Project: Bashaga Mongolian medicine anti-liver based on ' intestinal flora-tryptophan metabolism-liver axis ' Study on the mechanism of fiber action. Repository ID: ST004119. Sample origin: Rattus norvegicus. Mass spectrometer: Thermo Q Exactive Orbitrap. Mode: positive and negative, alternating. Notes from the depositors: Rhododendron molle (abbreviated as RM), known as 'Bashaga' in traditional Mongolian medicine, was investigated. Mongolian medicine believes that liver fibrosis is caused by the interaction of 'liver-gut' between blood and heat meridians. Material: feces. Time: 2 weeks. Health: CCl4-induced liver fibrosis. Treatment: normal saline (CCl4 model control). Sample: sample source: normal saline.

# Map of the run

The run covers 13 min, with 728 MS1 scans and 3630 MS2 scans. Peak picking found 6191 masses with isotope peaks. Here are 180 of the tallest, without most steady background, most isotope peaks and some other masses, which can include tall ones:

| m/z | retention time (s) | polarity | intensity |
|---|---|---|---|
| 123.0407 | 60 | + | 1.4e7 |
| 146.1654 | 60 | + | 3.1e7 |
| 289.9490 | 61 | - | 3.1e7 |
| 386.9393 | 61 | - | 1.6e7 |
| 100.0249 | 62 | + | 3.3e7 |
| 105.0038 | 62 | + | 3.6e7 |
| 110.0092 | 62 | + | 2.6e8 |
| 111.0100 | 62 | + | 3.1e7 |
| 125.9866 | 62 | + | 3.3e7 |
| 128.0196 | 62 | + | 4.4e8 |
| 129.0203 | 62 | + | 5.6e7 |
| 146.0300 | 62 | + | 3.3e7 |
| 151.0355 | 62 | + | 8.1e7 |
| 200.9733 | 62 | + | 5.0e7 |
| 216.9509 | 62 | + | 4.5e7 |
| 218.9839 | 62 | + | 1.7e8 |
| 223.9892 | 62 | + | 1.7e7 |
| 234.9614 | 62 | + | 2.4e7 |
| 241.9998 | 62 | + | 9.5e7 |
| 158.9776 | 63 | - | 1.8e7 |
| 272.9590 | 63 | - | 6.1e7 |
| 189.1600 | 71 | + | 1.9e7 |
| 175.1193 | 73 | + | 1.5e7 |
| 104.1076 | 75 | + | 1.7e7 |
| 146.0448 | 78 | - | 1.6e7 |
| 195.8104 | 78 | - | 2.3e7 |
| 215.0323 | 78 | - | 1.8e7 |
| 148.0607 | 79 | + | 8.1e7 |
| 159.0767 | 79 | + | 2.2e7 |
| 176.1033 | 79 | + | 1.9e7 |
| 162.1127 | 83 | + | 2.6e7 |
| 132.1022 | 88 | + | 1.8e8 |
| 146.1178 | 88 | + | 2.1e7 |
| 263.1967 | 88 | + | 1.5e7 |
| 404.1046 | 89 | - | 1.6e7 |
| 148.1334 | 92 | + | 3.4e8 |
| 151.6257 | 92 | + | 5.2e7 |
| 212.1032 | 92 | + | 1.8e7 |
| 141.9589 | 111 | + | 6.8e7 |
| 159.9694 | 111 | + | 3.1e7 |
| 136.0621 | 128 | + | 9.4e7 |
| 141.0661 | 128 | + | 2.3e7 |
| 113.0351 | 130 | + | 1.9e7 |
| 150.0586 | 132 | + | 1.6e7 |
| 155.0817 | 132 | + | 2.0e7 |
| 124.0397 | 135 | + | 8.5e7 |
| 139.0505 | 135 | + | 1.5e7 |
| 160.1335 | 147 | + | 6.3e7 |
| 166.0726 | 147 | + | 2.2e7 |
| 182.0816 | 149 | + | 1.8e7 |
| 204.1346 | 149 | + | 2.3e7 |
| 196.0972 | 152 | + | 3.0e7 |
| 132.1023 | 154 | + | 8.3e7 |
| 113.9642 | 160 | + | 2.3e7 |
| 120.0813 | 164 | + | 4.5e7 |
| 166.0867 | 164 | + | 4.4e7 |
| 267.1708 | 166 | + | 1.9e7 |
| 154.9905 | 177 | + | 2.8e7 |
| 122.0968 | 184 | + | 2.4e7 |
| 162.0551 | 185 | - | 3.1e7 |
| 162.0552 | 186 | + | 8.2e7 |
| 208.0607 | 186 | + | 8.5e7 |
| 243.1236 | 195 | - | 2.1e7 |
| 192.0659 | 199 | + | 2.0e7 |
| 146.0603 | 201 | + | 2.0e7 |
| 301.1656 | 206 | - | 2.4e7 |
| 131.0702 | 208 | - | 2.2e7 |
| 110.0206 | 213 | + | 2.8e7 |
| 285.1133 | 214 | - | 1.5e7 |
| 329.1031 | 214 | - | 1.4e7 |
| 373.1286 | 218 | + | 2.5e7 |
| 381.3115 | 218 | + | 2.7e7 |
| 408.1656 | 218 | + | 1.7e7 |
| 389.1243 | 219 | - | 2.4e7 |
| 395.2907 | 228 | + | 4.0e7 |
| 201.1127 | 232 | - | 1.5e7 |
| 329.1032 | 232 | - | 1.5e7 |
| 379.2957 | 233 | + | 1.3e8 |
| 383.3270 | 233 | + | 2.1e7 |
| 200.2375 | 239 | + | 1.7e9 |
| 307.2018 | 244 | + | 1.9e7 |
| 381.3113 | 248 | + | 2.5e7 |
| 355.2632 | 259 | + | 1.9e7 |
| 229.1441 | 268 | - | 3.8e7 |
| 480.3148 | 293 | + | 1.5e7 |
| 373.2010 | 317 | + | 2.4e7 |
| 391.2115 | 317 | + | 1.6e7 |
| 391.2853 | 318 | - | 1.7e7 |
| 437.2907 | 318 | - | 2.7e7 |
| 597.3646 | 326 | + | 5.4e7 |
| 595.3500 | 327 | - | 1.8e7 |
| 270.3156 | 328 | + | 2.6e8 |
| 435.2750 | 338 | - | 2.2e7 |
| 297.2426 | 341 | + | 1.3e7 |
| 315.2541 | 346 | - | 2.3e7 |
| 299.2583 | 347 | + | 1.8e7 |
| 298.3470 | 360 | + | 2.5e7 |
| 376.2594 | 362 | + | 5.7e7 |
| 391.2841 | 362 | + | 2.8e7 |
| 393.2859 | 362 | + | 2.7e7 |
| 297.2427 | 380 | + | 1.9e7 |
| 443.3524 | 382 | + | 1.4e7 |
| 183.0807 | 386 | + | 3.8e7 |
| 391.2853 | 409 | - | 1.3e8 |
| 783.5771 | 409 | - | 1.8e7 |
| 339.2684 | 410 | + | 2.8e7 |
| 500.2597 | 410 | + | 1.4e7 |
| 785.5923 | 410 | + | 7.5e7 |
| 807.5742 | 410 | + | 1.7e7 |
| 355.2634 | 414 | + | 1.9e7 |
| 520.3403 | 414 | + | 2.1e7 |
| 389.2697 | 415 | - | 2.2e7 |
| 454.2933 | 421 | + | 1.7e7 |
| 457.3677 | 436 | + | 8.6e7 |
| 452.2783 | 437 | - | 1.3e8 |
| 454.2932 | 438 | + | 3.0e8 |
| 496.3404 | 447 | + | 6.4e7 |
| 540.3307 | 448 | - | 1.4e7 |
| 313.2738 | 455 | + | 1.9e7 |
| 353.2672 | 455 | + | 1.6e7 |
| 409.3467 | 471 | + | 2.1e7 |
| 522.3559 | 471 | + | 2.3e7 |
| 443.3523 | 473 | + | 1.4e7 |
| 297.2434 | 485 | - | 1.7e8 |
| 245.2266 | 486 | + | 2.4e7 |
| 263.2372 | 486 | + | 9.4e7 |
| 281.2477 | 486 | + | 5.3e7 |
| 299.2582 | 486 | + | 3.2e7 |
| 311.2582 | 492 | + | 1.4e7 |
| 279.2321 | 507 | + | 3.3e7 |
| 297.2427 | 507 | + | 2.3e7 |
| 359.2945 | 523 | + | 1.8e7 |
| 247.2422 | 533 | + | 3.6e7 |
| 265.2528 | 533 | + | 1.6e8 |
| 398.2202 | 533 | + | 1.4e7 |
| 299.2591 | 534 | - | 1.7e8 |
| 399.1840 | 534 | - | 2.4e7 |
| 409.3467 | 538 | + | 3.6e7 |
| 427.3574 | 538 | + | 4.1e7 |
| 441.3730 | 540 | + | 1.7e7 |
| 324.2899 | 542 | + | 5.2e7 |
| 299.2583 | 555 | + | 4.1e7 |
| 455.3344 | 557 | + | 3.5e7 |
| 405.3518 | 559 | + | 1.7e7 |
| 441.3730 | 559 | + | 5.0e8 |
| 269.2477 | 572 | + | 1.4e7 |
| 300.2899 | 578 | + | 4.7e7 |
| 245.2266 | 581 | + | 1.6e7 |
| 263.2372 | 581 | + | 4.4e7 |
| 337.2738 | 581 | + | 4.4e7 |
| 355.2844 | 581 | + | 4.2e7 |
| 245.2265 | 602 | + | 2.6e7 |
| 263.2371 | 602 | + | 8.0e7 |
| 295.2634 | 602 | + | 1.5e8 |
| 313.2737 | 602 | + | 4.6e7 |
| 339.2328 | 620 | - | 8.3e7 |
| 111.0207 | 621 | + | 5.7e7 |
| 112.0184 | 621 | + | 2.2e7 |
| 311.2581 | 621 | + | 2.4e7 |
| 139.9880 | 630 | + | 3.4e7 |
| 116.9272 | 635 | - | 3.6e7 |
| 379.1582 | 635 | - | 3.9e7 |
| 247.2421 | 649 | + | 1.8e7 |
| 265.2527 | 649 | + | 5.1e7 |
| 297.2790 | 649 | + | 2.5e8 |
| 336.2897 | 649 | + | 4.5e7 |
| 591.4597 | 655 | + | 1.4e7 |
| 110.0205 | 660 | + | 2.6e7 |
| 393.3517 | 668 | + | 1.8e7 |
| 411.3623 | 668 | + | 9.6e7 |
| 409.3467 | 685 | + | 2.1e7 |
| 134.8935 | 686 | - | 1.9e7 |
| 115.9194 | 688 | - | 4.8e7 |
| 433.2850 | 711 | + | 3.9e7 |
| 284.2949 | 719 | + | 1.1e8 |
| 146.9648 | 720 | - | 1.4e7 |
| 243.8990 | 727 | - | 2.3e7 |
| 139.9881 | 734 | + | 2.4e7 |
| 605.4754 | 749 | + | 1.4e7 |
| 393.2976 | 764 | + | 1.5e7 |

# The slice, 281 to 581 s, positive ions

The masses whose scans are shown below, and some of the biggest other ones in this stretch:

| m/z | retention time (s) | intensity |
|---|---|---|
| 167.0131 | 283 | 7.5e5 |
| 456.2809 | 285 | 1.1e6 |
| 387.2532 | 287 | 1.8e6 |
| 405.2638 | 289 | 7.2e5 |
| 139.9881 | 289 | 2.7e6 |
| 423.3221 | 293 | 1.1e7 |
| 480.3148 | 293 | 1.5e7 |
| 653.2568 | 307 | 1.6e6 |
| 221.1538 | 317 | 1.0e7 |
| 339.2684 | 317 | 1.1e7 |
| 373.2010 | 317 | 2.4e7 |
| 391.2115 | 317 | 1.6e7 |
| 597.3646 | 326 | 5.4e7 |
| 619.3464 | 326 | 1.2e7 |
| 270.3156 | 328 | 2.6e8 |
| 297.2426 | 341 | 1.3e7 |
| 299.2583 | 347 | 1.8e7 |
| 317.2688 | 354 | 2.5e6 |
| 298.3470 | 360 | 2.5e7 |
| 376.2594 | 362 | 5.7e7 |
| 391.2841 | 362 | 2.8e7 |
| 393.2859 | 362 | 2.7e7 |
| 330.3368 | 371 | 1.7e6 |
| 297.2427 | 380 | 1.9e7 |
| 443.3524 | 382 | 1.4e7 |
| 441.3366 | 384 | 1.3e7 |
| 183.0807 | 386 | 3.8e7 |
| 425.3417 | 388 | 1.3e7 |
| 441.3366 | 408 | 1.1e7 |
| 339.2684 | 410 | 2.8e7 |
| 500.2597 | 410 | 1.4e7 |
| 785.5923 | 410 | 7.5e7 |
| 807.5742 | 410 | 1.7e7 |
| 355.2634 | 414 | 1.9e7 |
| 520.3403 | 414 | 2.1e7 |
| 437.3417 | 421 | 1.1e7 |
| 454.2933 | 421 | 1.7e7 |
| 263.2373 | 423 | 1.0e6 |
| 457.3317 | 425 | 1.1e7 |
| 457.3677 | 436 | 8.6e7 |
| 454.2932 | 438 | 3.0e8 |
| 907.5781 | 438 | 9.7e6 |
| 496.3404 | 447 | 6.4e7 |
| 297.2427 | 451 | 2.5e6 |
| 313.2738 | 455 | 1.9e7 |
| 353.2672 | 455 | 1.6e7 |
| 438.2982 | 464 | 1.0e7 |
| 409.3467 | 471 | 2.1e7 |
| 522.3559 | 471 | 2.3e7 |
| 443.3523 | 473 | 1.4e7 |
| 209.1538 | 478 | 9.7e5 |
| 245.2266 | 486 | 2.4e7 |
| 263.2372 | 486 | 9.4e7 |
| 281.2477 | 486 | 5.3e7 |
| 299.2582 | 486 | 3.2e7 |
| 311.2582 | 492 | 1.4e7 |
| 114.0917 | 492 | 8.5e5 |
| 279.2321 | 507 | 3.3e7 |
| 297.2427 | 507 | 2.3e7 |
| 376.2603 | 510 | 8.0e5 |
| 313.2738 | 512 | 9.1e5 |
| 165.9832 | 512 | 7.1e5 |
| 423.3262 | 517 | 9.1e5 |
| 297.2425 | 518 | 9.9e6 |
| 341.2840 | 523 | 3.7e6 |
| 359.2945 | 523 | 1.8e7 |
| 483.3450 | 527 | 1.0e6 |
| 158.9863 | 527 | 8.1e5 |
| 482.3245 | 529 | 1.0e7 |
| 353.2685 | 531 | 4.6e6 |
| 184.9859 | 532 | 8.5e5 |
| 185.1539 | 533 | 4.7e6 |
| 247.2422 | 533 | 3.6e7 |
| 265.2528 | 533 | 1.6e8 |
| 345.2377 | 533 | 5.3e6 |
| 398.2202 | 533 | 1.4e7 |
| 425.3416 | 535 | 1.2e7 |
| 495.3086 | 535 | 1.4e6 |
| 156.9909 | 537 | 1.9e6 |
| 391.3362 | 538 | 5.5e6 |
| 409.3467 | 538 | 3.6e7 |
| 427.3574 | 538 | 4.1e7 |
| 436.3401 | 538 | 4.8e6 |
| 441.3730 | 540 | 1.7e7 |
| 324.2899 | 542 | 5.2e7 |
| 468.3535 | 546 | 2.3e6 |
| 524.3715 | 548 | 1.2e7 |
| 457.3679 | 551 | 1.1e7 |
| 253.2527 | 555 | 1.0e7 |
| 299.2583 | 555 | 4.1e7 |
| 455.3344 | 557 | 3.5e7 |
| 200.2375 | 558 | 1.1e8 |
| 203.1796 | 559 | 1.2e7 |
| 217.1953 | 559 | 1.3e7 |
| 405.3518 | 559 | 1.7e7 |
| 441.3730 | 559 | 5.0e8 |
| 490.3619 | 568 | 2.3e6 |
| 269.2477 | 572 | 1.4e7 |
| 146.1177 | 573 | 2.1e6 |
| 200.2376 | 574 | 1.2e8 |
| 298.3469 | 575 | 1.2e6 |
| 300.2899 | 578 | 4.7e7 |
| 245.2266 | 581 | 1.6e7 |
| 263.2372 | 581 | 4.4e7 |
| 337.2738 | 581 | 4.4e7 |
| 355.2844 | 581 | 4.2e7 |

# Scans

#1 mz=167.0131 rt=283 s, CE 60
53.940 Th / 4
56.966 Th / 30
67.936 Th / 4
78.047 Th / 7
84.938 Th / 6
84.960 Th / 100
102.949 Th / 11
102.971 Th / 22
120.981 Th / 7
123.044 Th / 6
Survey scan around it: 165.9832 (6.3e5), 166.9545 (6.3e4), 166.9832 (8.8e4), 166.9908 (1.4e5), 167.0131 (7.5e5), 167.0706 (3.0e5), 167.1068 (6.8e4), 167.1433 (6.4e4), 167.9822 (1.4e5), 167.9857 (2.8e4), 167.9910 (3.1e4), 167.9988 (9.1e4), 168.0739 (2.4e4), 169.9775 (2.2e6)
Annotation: Probably not a sample metabolite as such: calcium adduct ion, CaC5H7N2O2+. Estimated probability 0.75. The spectrum may be mixed.

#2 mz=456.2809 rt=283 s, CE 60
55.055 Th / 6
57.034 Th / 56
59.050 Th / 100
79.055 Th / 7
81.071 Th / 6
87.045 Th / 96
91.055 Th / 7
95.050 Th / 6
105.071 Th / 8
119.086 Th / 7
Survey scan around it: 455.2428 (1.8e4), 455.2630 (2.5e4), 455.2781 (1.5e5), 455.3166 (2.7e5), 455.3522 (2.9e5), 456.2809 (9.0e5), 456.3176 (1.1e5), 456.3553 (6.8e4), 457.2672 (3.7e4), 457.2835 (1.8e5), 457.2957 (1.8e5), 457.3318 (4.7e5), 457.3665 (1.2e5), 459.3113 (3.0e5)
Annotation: Low-mass fragments fit 119.086 C9H11+, 105.071 C8H9+, 95.050 C6H7O+, 91.055 C7H7+, 87.045 C4H7O2+, 81.071 C6H9+, 79.055 C6H7+.

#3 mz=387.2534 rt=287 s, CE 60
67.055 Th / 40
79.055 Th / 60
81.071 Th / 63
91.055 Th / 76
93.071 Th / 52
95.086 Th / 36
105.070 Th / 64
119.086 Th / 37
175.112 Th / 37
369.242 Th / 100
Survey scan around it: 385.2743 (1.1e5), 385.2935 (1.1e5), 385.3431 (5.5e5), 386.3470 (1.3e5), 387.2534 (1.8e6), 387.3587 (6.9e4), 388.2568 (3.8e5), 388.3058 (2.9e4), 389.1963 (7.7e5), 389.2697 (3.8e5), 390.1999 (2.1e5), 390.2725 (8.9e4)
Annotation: Ion formula C24H35O4+; adduct and structure open. Estimated probability 1.00.
Peak formulas, by exact mass: 119.086: C9H11+; 105.070: C8H9+; 95.086: C7H11+; 93.071: C7H9+; 91.055: C7H7+; 81.071: C6H9+; 79.055: C6H7+; 67.055: C5H7+

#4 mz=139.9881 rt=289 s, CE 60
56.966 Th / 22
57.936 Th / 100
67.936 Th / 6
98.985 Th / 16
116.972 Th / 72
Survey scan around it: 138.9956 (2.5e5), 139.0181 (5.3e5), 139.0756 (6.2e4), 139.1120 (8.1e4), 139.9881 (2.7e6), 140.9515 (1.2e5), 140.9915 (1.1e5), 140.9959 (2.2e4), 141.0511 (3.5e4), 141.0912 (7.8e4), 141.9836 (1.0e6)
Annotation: Reads as inorganic or metal-containing ion. Estimated probability 0.80.

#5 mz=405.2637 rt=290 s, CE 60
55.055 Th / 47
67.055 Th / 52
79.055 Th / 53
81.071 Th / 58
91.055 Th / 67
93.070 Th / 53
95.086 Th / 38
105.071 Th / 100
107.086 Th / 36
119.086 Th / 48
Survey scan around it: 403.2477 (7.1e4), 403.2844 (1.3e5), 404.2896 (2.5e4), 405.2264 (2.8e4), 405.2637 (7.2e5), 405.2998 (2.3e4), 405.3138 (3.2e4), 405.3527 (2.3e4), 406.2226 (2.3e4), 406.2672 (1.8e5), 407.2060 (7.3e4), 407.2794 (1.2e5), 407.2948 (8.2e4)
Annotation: Ion C24H37O5+, likely [M+H]+ of C24H36O5; structure open. Estimated probability 0.82.
Peak formulas, by exact mass: 119.086: C9H11+; 107.086: C8H11+; 105.071: C8H9+; 95.086: C7H11+; 93.070: C7H9+; 91.055: C7H7+; 81.071: C6H9+; 79.055: C6H7+; 67.055: C5H7+; 55.055: C4H7+

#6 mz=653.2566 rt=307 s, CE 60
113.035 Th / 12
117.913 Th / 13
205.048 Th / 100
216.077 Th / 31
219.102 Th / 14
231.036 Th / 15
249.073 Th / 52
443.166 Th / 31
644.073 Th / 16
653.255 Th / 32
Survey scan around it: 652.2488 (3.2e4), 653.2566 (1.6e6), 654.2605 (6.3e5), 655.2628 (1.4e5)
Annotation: Tentative formulas, best first: C31H37N6O10+, score 0.09. Low-mass fragments fit 113.035 C4H5N2O2+.

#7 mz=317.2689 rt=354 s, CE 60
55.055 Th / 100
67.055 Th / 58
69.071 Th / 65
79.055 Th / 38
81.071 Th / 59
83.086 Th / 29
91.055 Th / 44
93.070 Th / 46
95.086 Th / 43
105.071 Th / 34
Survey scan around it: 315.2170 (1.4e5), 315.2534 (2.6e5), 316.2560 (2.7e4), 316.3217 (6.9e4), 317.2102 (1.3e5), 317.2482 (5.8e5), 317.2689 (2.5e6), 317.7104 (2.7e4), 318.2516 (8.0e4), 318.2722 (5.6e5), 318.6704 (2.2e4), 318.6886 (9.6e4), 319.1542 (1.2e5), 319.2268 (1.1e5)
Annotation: [M+H]+ of C18H36O4; probably 9,10-Dihydroxystearic acid, CCCCCCCCC(O)C(O)CCCCCCCC(=O)O or a near isomer. Estimated probability 0.79. Class: Fatty Acyls.
Peak formulas, by exact mass: 105.071: C8H9+; 95.086: C7H11+; 93.070: C7H9+; 91.055: C7H7+; 83.086: C6H11+; 81.071: C6H9+; 79.055: C6H7+; 69.071: C5H9+; 67.055: C5H7+; 55.055: C4H7+

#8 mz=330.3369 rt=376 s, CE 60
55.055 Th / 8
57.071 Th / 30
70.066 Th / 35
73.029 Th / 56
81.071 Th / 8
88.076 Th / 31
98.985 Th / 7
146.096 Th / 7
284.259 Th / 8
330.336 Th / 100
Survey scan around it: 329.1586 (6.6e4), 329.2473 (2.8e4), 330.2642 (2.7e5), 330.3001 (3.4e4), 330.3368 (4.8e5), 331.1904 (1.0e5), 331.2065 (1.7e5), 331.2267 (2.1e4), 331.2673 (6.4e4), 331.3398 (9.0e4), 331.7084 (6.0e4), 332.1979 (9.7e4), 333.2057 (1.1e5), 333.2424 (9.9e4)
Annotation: Low-mass fragments fit 88.076 C4H10NO+, 81.071 C6H9+, 73.029 C3H5O2+.

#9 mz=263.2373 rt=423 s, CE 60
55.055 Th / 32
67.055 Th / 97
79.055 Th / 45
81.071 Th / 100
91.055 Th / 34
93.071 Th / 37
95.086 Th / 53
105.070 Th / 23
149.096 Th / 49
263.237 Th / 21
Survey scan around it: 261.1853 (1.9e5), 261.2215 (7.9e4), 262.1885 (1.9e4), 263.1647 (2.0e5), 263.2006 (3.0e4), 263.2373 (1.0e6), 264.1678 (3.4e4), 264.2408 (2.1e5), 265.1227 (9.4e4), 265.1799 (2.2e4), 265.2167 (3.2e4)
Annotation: Ion formula C18H31O+; adduct and structure open. Estimated probability 1.00.
Peak formulas, by exact mass: 263.237: C18H31O+ (precursor); 149.096: C10H13O+ loss of C8H18; 105.070: C8H9+ loss of C10H22O; 95.086: C7H11+ loss of C11H20O; 93.071: C7H9+ loss of C11H22O; 91.055: C7H7+ loss of C11H24O; 81.071: C6H9+ loss of C12H22O; 79.055: C6H7+ loss of C12H24O; 67.055: C5H7+ loss of C13H24O; 55.055: C4H7+

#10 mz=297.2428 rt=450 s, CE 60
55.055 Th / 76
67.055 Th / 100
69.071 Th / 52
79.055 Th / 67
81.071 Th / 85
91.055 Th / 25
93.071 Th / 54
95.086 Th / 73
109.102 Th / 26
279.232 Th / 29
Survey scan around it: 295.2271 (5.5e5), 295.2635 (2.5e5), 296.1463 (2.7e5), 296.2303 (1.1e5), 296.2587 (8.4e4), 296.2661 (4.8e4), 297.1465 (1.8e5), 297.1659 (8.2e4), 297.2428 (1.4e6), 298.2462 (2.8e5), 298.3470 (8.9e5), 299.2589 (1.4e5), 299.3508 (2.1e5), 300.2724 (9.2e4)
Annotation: Tentatively the lipid FA 18:2;O (C18H32O3, [M+H]+). Estimated probability 0.59.
Peak formulas, by exact mass: 279.232: C18H31O2+ loss of H2O; 109.102: C8H13+ loss of C10H20O3; 95.086: C7H11+; 93.071: C7H9+; 91.055: C7H7+; 81.071: C6H9+; 79.055: C6H7+; 69.071: C5H9+; 67.055: C5H7+; 55.055: C4H7+

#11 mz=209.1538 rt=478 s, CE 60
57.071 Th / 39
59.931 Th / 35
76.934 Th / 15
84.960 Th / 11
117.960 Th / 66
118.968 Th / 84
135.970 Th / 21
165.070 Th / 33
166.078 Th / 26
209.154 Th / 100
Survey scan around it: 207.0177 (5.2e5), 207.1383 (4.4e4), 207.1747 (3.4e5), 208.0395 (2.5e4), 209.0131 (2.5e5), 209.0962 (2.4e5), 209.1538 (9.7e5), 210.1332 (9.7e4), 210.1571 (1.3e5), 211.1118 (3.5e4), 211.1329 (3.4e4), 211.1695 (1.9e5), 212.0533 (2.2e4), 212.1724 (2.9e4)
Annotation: Best ion formula, uncertain: C13H21O2+. This spectrum alone may not be enough to confirm it. Much of the strong signal is not assigned to this ion.

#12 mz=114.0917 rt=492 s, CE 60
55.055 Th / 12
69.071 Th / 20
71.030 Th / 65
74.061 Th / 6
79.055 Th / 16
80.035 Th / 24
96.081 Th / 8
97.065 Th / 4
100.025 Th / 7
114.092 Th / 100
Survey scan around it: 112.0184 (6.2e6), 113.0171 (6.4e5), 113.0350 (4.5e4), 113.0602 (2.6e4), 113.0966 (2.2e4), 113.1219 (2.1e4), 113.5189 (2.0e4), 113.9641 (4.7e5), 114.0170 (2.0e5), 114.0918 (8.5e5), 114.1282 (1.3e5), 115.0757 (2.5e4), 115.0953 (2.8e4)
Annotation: Ion C6H12NO+, likely [M+H]+ of C6H11NO; structure open.

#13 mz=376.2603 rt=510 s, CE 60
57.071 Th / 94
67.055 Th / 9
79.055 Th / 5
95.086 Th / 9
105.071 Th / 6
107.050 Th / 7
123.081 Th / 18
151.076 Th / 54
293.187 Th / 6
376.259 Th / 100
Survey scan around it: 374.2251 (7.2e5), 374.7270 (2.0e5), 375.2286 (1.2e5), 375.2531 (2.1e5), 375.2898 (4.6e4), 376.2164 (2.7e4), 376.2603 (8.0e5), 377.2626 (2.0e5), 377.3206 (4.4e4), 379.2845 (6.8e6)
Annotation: [M+H]+ of C21H33N3O3; best candidate, uncertain: CC(C)(C)C(=O)Nc1cc(NC(=O)C(C)(C)C)cc(NC(=O)C(C)(C)C)c1. This scan alone may not settle the call. Estimated probability 0.61.
Peak formulas, by exact mass: 376.259: C21H34N3O3+ (precursor); 293.187: C16H25N2O3+ loss of C5H9N; 151.076: C9H11O2+; 123.081: C8H11O+; 107.050: C7H7O+; 105.071: C8H9+; 95.086: C7H11+; 79.055: C6H7+; 67.055: C5H7+; 57.071: C4H9+
Possible structures for C21H33N3O3 [M+H]+ (probability): CC(C)(C)C(=O)Nc1cc(NC(=O)C(C)(C)C)cc(NC(=O)C(C)(C)C)c1 (61%); CC(C)CC(=O)Nc1cc(NC(=O)C(C)(C)C)cc(NC(=O)C(C)(C)C)c1 (6%); CC(C)(C)C(=O)Nc1cccc(NC(=O)C(C)(C)C)c1NC(=O)C(C)(C)C (3%); CC(C)(C)C(=O)Nc1ccc(NC(=O)C(C)(C)C)c(NC(=O)C(C)(C)C)c1 (3%); other (27%)

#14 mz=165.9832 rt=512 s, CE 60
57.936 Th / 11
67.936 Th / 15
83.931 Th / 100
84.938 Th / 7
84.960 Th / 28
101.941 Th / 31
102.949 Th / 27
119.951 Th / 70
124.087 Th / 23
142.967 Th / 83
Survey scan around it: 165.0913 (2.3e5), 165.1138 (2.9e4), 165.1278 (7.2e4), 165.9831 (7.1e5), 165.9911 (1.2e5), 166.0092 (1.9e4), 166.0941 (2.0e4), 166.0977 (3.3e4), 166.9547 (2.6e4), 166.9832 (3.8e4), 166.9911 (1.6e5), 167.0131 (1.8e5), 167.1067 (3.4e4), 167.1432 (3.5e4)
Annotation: Reads as inorganic or metal-containing ion. Estimated probability 0.80.

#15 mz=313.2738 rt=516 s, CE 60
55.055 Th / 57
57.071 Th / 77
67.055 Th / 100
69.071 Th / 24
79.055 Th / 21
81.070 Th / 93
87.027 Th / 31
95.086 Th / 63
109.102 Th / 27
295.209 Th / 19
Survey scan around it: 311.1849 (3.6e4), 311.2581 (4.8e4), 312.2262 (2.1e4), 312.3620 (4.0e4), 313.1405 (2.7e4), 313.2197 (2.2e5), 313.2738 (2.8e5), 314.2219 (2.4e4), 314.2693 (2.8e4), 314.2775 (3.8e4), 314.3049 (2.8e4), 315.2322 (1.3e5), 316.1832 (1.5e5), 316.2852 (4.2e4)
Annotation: Ion C19H37O3+, likely [M+H-H2O]+ of C19H38O4; structure open. This scan alone may not settle the call. Estimated probability 0.73.
Peak formulas, by exact mass: 109.102: C8H13+; 95.086: C7H11+; 81.070: C6H9+; 79.055: C6H7+; 69.071: C5H9+; 67.055: C5H7+; 57.071: C4H9+; 55.055: C4H7+

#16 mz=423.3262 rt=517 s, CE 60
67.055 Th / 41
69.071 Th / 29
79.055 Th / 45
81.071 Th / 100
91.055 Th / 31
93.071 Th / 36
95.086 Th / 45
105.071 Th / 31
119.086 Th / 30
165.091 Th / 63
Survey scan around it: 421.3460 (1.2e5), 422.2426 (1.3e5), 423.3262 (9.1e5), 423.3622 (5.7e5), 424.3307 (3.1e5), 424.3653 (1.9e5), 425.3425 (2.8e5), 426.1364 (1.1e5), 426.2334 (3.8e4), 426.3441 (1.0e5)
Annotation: Ion formula C29H43O2+; adduct and structure open. Estimated probability 0.98. Class: Prenol lipids.
Peak formulas, by exact mass: 165.091: C10H13O2+; 119.086: C9H11+; 105.071: C8H9+; 95.086: C7H11+; 93.071: C7H9+; 91.055: C7H7+; 81.071: C6H9+; 79.055: C6H7+; 69.071: C5H9+; 67.055: C5H7+

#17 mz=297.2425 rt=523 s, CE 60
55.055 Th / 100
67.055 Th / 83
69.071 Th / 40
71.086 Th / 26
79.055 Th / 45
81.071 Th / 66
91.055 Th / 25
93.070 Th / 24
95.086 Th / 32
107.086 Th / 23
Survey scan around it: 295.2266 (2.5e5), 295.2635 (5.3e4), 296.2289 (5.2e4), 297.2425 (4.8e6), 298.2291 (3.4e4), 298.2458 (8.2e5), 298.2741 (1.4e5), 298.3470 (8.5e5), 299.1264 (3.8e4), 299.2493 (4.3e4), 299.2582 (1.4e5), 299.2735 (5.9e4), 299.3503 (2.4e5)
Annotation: Tentatively the lipid FA 18:2;O (C18H32O3, [M+H]+). Estimated probability 0.60.
Peak formulas, by exact mass: 107.086: C8H11+ loss of C10H22O3; 95.086: C7H11+; 93.070: C7H9+; 91.055: C7H7+; 81.071: C6H9+; 79.055: C6H7+; 71.086: C5H11+; 69.071: C5H9+; 67.055: C5H7+; 55.055: C4H7+

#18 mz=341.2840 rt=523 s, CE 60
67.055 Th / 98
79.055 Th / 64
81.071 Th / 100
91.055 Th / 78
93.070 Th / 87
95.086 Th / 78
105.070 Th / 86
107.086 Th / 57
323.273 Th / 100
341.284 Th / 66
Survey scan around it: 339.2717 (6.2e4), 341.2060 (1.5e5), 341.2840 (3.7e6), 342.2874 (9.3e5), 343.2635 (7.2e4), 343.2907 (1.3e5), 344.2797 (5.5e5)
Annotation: Low-mass fragments fit 107.086 C8H11+, 105.070 C8H9+, 95.086 C7H11+, 93.070 C7H9+, 91.055 C7H7+, 81.071 C6H9+, 79.055 C6H7+. Possible markers: 91.055 (benzyl or tropylium).

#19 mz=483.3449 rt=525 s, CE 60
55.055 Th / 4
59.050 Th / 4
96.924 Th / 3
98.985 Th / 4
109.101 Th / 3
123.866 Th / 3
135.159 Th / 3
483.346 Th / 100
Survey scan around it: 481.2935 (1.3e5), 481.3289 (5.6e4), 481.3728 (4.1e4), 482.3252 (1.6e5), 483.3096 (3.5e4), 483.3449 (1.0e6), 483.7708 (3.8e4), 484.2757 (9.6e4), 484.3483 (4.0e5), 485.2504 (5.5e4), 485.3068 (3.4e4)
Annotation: Best ion formula, uncertain: C24H52O7P+. Estimated probability 0.56.
Peak formulas, by exact mass: 483.346: C24H52O7P+ (precursor); 109.101: C8H13+; 98.985: H4O4P+; 59.050: C3H7O+; 55.055: C4H7+
Possible structures for C24H51O7P [M+H]+ (probability): tris(6-ethoxyhexyl) phosphate, CCOCCCCCCOP(=O)(OCCCCCCOCC)OCCCCCCOCC (16%); tris(3-pentoxypropyl) phosphate, CCCCCOCCCOP(=O)(OCCCOCCCCC)OCCCOCCCCC (6%); tris(2-hexoxyethyl) phosphate, CCCCCCOCCOP(=O)(OCCOCCCCCC)OCCOCCCCCC (6%); tris(4-butoxybutyl) phosphate, CCCCOCCCCOP(=O)(OCCCCOCCCC)OCCCCOCCCC (6%); tris(5-propoxypentyl) phosphate, CCCOCCCCCOP(=O)(OCCCCCOCCC)OCCCCCOCCC (5%); other (61%)

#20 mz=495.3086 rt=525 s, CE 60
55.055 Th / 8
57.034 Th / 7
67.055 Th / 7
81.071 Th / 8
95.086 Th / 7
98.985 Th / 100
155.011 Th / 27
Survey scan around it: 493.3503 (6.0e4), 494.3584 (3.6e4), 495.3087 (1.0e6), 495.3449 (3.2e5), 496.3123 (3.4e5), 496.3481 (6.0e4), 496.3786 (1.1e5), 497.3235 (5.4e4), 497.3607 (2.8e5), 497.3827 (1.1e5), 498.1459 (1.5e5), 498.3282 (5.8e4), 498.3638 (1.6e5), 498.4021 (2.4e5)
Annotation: Ion C24H48O8P+, likely [M+H]+ of C24H47O8P; structure open. Estimated probability 0.95.
Peak formulas, by exact mass: 155.011: C3H8O5P+; 98.985: H4O4P+; 95.086: C7H11+; 81.071: C6H9+; 67.055: C5H7+; 57.034: C3H5O+; 55.055: C4H7+

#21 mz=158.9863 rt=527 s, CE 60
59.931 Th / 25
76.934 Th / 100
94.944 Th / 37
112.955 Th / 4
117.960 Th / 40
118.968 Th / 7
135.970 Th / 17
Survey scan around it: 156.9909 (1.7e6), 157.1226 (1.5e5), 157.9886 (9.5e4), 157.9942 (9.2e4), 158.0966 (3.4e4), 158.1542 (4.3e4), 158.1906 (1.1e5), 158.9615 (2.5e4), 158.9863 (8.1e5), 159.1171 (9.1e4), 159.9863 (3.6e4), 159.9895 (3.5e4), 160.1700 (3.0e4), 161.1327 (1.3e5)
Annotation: Reads as inorganic or metal-containing ion. Estimated probability 0.80.

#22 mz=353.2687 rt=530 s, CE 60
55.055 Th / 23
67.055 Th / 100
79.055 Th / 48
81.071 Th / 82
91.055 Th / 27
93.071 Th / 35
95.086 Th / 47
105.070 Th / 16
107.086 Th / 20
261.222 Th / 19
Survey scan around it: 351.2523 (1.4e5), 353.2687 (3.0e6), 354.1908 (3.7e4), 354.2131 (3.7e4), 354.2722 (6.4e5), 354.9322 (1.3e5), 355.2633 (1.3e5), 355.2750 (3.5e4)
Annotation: Tentatively the lipid MG 18:3 (C21H36O4, [M+H]+). Estimated probability 0.56.
Peak formulas, by exact mass: 107.086: C8H11+; 105.070: C8H9+; 95.086: C7H11+; 93.071: C7H9+; 91.055: C7H7+; 81.071: C6H9+; 79.055: C6H7+; 67.055: C5H7+; 55.055: C4H7+

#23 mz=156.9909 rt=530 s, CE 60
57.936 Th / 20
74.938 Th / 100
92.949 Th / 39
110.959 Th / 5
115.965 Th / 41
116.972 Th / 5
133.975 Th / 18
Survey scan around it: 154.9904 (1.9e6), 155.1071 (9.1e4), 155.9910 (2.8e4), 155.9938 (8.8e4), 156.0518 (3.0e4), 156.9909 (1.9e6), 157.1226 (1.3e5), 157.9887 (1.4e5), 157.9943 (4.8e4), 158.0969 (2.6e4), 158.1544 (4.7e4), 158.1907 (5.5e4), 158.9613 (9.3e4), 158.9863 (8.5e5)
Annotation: Reads as inorganic or metal-containing ion. Estimated probability 0.80.

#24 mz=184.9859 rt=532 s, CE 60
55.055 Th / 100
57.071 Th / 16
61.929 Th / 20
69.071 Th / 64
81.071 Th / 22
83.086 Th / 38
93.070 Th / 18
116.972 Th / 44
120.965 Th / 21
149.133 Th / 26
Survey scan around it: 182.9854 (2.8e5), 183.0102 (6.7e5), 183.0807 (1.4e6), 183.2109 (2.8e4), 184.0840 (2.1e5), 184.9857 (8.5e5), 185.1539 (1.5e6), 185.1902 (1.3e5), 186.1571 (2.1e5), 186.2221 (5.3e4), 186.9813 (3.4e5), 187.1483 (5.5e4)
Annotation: Reads as inorganic or metal-containing ion. This scan alone may not settle the call. Estimated probability 0.78. The spectrum may be mixed.

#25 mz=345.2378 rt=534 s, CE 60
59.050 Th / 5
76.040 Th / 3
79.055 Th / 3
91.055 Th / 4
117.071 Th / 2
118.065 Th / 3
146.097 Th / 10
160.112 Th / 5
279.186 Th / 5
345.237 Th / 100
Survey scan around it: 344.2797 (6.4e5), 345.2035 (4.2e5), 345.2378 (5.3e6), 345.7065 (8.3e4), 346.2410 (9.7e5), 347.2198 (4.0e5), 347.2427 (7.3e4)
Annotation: Low-mass fragments fit 146.097 C10H12N+, 118.065 C8H8N+, 91.055 C7H7+, 76.040 C2H6NO2+. Possible markers: 91.055 (benzyl or tropylium).

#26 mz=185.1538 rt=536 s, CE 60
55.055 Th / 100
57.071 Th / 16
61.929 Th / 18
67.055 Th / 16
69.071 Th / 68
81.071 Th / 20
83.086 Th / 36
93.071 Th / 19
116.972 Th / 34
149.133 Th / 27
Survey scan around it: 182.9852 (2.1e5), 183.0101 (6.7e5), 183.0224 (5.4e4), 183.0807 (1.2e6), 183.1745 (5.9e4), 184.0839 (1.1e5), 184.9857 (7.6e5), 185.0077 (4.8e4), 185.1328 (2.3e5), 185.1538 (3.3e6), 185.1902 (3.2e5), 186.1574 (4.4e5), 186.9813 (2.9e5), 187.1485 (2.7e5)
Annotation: Ion C11H21O2+, likely [M+H]+ of C11H20O2; structure open. Estimated probability 0.76.
Peak formulas, by exact mass: 149.133: C11H17+ loss of 2 H2O; 93.071: C7H9+; 83.086: C6H11+ loss of C5H10O2; 81.071: C6H9+ loss of C5H12O2; 69.071: C5H9+ loss of C6H12O2; 67.055: C5H7+ loss of C6H14O2; 57.071: C4H9+ loss of C7H12O2; 55.055: C4H7+ loss of C7H14O2

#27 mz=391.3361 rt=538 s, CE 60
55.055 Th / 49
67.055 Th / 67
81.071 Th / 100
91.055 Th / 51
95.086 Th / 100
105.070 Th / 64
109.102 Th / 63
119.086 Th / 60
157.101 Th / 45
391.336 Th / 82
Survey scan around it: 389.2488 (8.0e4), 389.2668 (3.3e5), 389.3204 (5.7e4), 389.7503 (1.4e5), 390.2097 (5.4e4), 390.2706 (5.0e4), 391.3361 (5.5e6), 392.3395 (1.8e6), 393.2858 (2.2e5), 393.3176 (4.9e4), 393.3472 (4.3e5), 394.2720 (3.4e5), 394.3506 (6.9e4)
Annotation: Best ion formula, uncertain: C29H43+. Estimated probability 0.68.
Peak formulas, by exact mass: 391.336: C29H43+ (precursor); 157.101: C12H13+; 119.086: C9H11+; 109.102: C8H13+; 105.070: C8H9+; 95.086: C7H11+; 91.055: C7H7+; 81.071: C6H9+; 67.055: C5H7+; 55.055: C4H7+

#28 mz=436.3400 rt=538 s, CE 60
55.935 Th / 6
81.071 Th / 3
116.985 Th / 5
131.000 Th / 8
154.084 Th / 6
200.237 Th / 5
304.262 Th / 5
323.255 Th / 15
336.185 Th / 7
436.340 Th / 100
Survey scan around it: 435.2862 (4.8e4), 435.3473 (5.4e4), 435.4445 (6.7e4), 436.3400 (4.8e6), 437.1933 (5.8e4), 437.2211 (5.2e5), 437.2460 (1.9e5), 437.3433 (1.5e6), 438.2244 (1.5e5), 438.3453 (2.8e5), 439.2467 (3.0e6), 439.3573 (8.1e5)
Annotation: Best ion formula, uncertain: C24H47NNaO4+.

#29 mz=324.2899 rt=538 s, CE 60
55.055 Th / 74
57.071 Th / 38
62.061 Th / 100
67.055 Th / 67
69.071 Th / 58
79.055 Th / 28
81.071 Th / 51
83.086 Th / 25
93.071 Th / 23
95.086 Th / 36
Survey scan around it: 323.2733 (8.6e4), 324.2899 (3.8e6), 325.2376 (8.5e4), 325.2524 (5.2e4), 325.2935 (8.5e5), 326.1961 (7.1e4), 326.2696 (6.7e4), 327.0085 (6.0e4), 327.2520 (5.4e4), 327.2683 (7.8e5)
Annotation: Tentatively the lipid NAE 18:2 (C20H37NO2, [M+H]+). Estimated probability 0.88.
Peak formulas, by exact mass: 95.086: C7H11+; 93.071: C7H9+; 83.086: C6H11+; 81.071: C6H9+; 79.055: C6H7+; 69.071: C5H9+; 67.055: C5H7+; 62.061: C2H8NO+; 57.071: C4H9+; 55.055: C4H7+

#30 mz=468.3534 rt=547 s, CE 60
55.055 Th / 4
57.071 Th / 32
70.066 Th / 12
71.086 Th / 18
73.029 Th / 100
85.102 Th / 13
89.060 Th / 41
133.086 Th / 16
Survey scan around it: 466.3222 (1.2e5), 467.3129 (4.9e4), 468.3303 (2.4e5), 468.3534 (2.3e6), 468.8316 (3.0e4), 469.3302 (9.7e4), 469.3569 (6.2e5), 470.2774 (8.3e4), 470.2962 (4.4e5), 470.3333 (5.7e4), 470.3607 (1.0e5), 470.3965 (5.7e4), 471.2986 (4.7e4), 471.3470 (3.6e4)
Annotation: Ion C23H50NO8+, likely [M+NH4]+ of C23H46O8; structure open. This scan alone may not settle the call. Estimated probability 0.77.
Peak formulas, by exact mass: 133.086: C6H13O3+; 89.060: C4H9O2+; 85.102: C6H13+; 73.029: C3H5O2+; 71.086: C5H11+; 57.071: C4H9+; 55.055: C4H7+
Possible structures for C23H46O8 [M+NH4]+ (probability): CCCCCCCCCCOCCOCCOCCOCCOCCOCCOC=O (in silico) (14%); other (86%)

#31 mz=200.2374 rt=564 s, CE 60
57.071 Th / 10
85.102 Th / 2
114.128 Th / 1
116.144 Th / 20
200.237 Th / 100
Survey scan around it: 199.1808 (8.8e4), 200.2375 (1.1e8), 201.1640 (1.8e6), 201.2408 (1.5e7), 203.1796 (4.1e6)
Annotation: Ion formula C13H30N+; adduct and structure open. Estimated probability 0.99.
Peak formulas, by exact mass: 200.237: C13H30N+ (precursor); 116.144: C7H18N+ loss of C6H12; 114.128: C7H16N+ loss of C6H14; 85.102: C6H13+ loss of C7H17N; 57.071: C4H9+ loss of C9H21N

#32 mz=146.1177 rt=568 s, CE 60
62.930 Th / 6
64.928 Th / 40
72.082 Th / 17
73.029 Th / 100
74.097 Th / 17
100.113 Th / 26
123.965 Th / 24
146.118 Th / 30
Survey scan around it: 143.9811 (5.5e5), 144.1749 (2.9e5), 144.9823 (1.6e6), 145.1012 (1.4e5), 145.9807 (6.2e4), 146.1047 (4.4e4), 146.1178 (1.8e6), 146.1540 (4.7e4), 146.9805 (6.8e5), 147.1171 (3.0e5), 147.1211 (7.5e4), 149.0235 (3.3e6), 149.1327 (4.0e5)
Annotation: Ion formula C7H16NO2+; adduct and structure open. Estimated probability 1.00.
Peak formulas, by exact mass: 146.118: C7H16NO2+ (precursor); 100.113: C6H14N+ loss of CH2O2; 74.097: C4H12N+ loss of C3H4O2; 73.029: C3H5O2+ loss of C4H11N; 72.082: C4H10N+ loss of C3H6O2

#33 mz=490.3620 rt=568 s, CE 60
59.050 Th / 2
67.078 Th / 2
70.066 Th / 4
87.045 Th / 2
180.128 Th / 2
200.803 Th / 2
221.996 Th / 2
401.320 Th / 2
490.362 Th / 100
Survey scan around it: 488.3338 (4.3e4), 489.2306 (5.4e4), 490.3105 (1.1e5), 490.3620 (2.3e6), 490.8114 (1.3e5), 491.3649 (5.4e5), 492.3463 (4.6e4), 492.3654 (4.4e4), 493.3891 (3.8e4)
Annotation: Best ion formula, uncertain: C26H49N3NaO4+. Another ion of the same compound would help confirm this. Estimated probability 0.72.
Peak formulas, by exact mass: 490.362: C26H49N3NaO4+ (precursor); 180.128: C10H16N2O+•; 87.045: C4H7O2+; 70.066: C4H8N+; 59.050: C3H7O+

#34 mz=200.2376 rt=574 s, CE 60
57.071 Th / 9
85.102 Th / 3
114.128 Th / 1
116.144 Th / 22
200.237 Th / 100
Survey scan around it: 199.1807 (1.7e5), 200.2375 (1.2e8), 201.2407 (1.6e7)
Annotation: Ion formula C13H30N+; adduct and structure open. Estimated probability 1.00. Class: Organonitrogen compounds.
Peak formulas, by exact mass: 200.237: C13H30N+ (precursor); 116.144: C7H18N+ loss of C6H12; 114.128: C7H16N+ loss of C6H14; 85.102: C6H13+ loss of C7H17N; 57.071: C4H9+ loss of C9H21N

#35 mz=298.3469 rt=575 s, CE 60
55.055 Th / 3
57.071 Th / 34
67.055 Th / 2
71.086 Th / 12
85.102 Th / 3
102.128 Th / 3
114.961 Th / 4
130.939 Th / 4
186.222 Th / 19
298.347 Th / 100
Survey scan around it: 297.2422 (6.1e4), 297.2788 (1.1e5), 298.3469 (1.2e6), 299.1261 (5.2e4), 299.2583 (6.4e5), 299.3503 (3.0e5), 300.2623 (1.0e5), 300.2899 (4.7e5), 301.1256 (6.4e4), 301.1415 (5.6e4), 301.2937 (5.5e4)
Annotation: Ion formula C20H44N+; adduct and structure open. Estimated probability 1.00.
Peak formulas, by exact mass: 298.347: C20H44N+ (precursor); 186.222: C12H28N+ loss of C8H16; 102.128: C6H16N+ loss of C14H28; 85.102: C6H13+; 71.086: C5H11+; 57.071: C4H9+; 55.055: C4H7+

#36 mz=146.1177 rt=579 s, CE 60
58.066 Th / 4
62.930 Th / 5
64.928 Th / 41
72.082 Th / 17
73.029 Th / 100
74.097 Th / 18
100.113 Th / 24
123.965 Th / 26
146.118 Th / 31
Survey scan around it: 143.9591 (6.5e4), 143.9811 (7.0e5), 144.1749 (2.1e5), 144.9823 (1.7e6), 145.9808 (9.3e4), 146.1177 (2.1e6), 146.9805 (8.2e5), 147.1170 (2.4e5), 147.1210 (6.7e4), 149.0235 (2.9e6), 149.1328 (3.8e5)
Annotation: Ion formula C7H16NO2+; adduct and structure open. Estimated probability 1.00.
Peak formulas, by exact mass: 146.118: C7H16NO2+ (precursor); 100.113: C6H14N+ loss of CH2O2; 74.097: C4H12N+ loss of C3H4O2; 73.029: C3H5O2+ loss of C4H11N; 72.082: C4H10N+ loss of C3H6O2; 58.066: C3H8N+ loss of C4H8O2

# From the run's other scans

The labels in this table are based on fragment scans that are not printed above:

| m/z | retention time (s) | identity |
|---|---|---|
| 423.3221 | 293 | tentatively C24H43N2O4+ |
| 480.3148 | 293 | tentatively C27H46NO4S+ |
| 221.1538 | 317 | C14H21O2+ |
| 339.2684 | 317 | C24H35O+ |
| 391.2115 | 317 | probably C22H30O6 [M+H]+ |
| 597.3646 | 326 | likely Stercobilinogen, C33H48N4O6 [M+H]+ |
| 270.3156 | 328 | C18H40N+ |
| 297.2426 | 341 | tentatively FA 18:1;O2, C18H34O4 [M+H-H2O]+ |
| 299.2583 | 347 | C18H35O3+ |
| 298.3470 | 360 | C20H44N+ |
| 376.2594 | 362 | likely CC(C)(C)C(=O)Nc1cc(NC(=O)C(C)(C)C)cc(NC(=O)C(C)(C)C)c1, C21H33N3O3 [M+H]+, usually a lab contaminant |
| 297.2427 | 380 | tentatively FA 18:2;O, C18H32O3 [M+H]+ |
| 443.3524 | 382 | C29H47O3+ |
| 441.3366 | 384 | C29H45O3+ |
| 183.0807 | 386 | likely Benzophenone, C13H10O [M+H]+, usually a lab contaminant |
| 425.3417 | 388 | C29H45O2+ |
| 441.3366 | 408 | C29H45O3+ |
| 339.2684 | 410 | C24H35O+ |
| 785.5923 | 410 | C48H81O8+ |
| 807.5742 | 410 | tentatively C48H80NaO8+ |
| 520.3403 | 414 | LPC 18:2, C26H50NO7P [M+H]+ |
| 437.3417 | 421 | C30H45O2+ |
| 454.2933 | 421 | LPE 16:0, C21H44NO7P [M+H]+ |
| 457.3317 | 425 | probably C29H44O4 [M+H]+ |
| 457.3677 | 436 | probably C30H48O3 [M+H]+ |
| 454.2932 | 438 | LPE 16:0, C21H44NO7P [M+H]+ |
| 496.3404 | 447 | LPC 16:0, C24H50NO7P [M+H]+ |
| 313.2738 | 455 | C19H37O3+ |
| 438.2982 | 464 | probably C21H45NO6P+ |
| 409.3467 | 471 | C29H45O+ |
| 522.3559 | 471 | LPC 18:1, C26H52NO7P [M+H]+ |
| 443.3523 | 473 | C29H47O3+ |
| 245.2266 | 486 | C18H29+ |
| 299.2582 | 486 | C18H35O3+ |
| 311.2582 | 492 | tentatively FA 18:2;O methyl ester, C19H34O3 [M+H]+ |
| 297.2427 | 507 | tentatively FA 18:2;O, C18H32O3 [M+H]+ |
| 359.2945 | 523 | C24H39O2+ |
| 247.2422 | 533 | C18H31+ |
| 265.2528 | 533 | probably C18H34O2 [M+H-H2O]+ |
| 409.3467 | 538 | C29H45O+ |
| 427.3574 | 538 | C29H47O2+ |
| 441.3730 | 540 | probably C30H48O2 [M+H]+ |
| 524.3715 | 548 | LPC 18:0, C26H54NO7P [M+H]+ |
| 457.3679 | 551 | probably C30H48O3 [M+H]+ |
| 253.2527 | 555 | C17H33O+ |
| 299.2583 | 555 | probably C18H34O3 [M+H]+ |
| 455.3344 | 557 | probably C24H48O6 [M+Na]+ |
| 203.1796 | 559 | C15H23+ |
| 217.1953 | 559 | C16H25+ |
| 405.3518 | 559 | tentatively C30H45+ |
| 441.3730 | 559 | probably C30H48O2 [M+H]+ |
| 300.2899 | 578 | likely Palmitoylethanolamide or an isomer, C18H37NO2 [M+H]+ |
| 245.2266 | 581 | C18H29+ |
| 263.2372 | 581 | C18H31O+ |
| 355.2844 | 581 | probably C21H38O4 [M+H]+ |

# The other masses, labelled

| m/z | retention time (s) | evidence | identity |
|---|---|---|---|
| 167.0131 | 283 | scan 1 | probably a calcium adduct ion |
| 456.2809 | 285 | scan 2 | unlabelled |
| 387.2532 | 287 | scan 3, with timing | probably [M+H-H2O]+ of the molecule that gives 405.2638 (C24H36O5) |
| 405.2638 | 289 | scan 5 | probably C24H36O5 [M+H]+ |
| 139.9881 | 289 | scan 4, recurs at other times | probably an inorganic or metal-containing ion (perhaps background, or a peak's tail) |
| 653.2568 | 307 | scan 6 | unlabelled |
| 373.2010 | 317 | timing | probably [M+H-H2O]+ of the molecule that gives 391.2115 (C22H30O6) |
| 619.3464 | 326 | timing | probably [M+Na]+ of the molecule that gives 597.3646 (likely Stercobilinogen) |
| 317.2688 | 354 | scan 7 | likely 9,10-Dihydroxystearic acid or an isomer, C18H36O4 [M+H]+ |
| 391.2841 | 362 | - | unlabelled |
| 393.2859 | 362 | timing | probably [M+NH4]+ of the molecule that gives 376.2594 (C21H33N3O3), usually a lab contaminant |
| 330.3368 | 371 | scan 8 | unlabelled |
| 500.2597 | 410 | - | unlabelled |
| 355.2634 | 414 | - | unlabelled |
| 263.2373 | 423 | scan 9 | C18H31O+ |
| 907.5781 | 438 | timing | probably [2M+H]+ of the molecule that gives 454.2932 (LPE 16:0) |
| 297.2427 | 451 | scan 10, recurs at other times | tentatively FA 18:2;O, C18H32O3 [M+H]+ (perhaps background, or a peak's tail) |
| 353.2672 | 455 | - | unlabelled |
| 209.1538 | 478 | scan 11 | tentatively C13H21O2+ (the spectrum may be mixed) |
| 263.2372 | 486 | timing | probably [M+H-2H2O]+ of the molecule that gives 299.2582 (C18H34O3) |
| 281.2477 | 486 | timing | probably [M+H-H2O]+ of the molecule that gives 299.2582 (C18H34O3) |
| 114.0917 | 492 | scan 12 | probably C6H11NO [M+H]+ |
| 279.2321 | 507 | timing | probably [M+H-H2O]+ of the molecule that gives 297.2427 (tentatively FA 18:2;O) |
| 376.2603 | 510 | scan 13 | tentatively CC(C)(C)C(=O)Nc1cc(NC(=O)C(C)(C)C)cc(NC(=O)C(C)(C)C)c1, C21H33N3O3 [M+H]+, usually a lab contaminant |
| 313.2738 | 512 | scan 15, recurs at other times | probably C19H38O4 [M+H-H2O]+ (perhaps background, or a peak's tail) |
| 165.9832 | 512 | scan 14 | probably an inorganic or metal-containing ion |
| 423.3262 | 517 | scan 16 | C29H43O2+ |
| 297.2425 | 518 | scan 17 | tentatively FA 18:2;O, C18H32O3 [M+H]+ |
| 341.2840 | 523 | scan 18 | unlabelled |
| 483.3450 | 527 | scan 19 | tentatively C24H52O7P+ |
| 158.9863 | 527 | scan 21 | probably an inorganic or metal-containing ion |
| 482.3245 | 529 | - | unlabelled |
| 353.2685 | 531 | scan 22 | tentatively MG 18:3, C21H36O4 [M+H]+ |
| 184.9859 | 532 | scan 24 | probably an inorganic or metal-containing ion |
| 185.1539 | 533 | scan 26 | probably C11H20O2 [M+H]+ |
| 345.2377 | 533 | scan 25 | unlabelled |
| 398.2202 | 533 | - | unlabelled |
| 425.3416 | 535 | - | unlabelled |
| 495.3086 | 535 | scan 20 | probably C24H47O8P [M+H]+ |
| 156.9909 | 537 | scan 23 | probably an inorganic or metal-containing ion |
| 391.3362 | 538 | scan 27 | tentatively C29H43+ |
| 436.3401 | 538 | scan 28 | tentatively C24H47NNaO4+ |
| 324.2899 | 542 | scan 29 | tentatively NAE 18:2, C20H37NO2 [M+H]+ |
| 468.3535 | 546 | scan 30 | probably C23H46O8 [M+NH4]+, in a PEG-type series, so probably a contaminant |
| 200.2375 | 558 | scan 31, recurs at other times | C13H30N+ (perhaps background, or a peak's tail) |
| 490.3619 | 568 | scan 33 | tentatively C26H49N3NaO4+ |
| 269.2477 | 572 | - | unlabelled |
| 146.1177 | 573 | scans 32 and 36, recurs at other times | C7H16NO2+ (perhaps background, or a peak's tail) |
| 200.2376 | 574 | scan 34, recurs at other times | C13H30N+ (perhaps background, or a peak's tail) |
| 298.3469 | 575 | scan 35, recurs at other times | C20H44N+ (perhaps background, or a peak's tail) |
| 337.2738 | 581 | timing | probably [M+H-H2O]+ of the molecule that gives 355.2844 (C21H38O4) |

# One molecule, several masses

- At 289 s, 2 masses probably come from one molecule, C24H36O5: 405.2638 [M+H]+ and 387.2532 [M+H-H2O]+.
- At 317 s, 2 masses probably come from one molecule, C22H30O6: 391.2115 [M+H]+ and 373.2010 [M+H-H2O]+.
- At 326 s, 2 masses probably come from one molecule, likely Stercobilinogen (C33H48N4O6): 597.3646 [M+H]+ and 619.3464 [M+Na]+.
- At 362 s, 2 masses probably come from one molecule, likely CC(C)(C)C(=O)Nc1cc(NC(=O)C(C)(C)C)cc(NC(=O)C(C)(C)C)c1 (C21H33N3O3), usually a lab contaminant: 376.2594 [M+H]+ and 393.2859 [M+NH4]+.
- At 438 s, 2 masses probably come from one molecule, LPE 16:0 (C21H44NO7P): 454.2932 [M+H]+ and 907.5781 [2M+H]+.
- At 486 s, 3 masses probably come from one molecule, C18H34O3: 299.2582 [M+H]+, 281.2477 [M+H-H2O]+ and 263.2372 [M+H-2H2O]+.
- At 507 s, 2 masses probably come from one molecule, tentatively FA 18:2;O (C18H32O3): 297.2427 [M+H]+ and 279.2321 [M+H-H2O]+.
- At 581 s, 2 masses probably come from one molecule, C21H38O4: 355.2844 [M+H]+ and 337.2738 [M+H-H2O]+.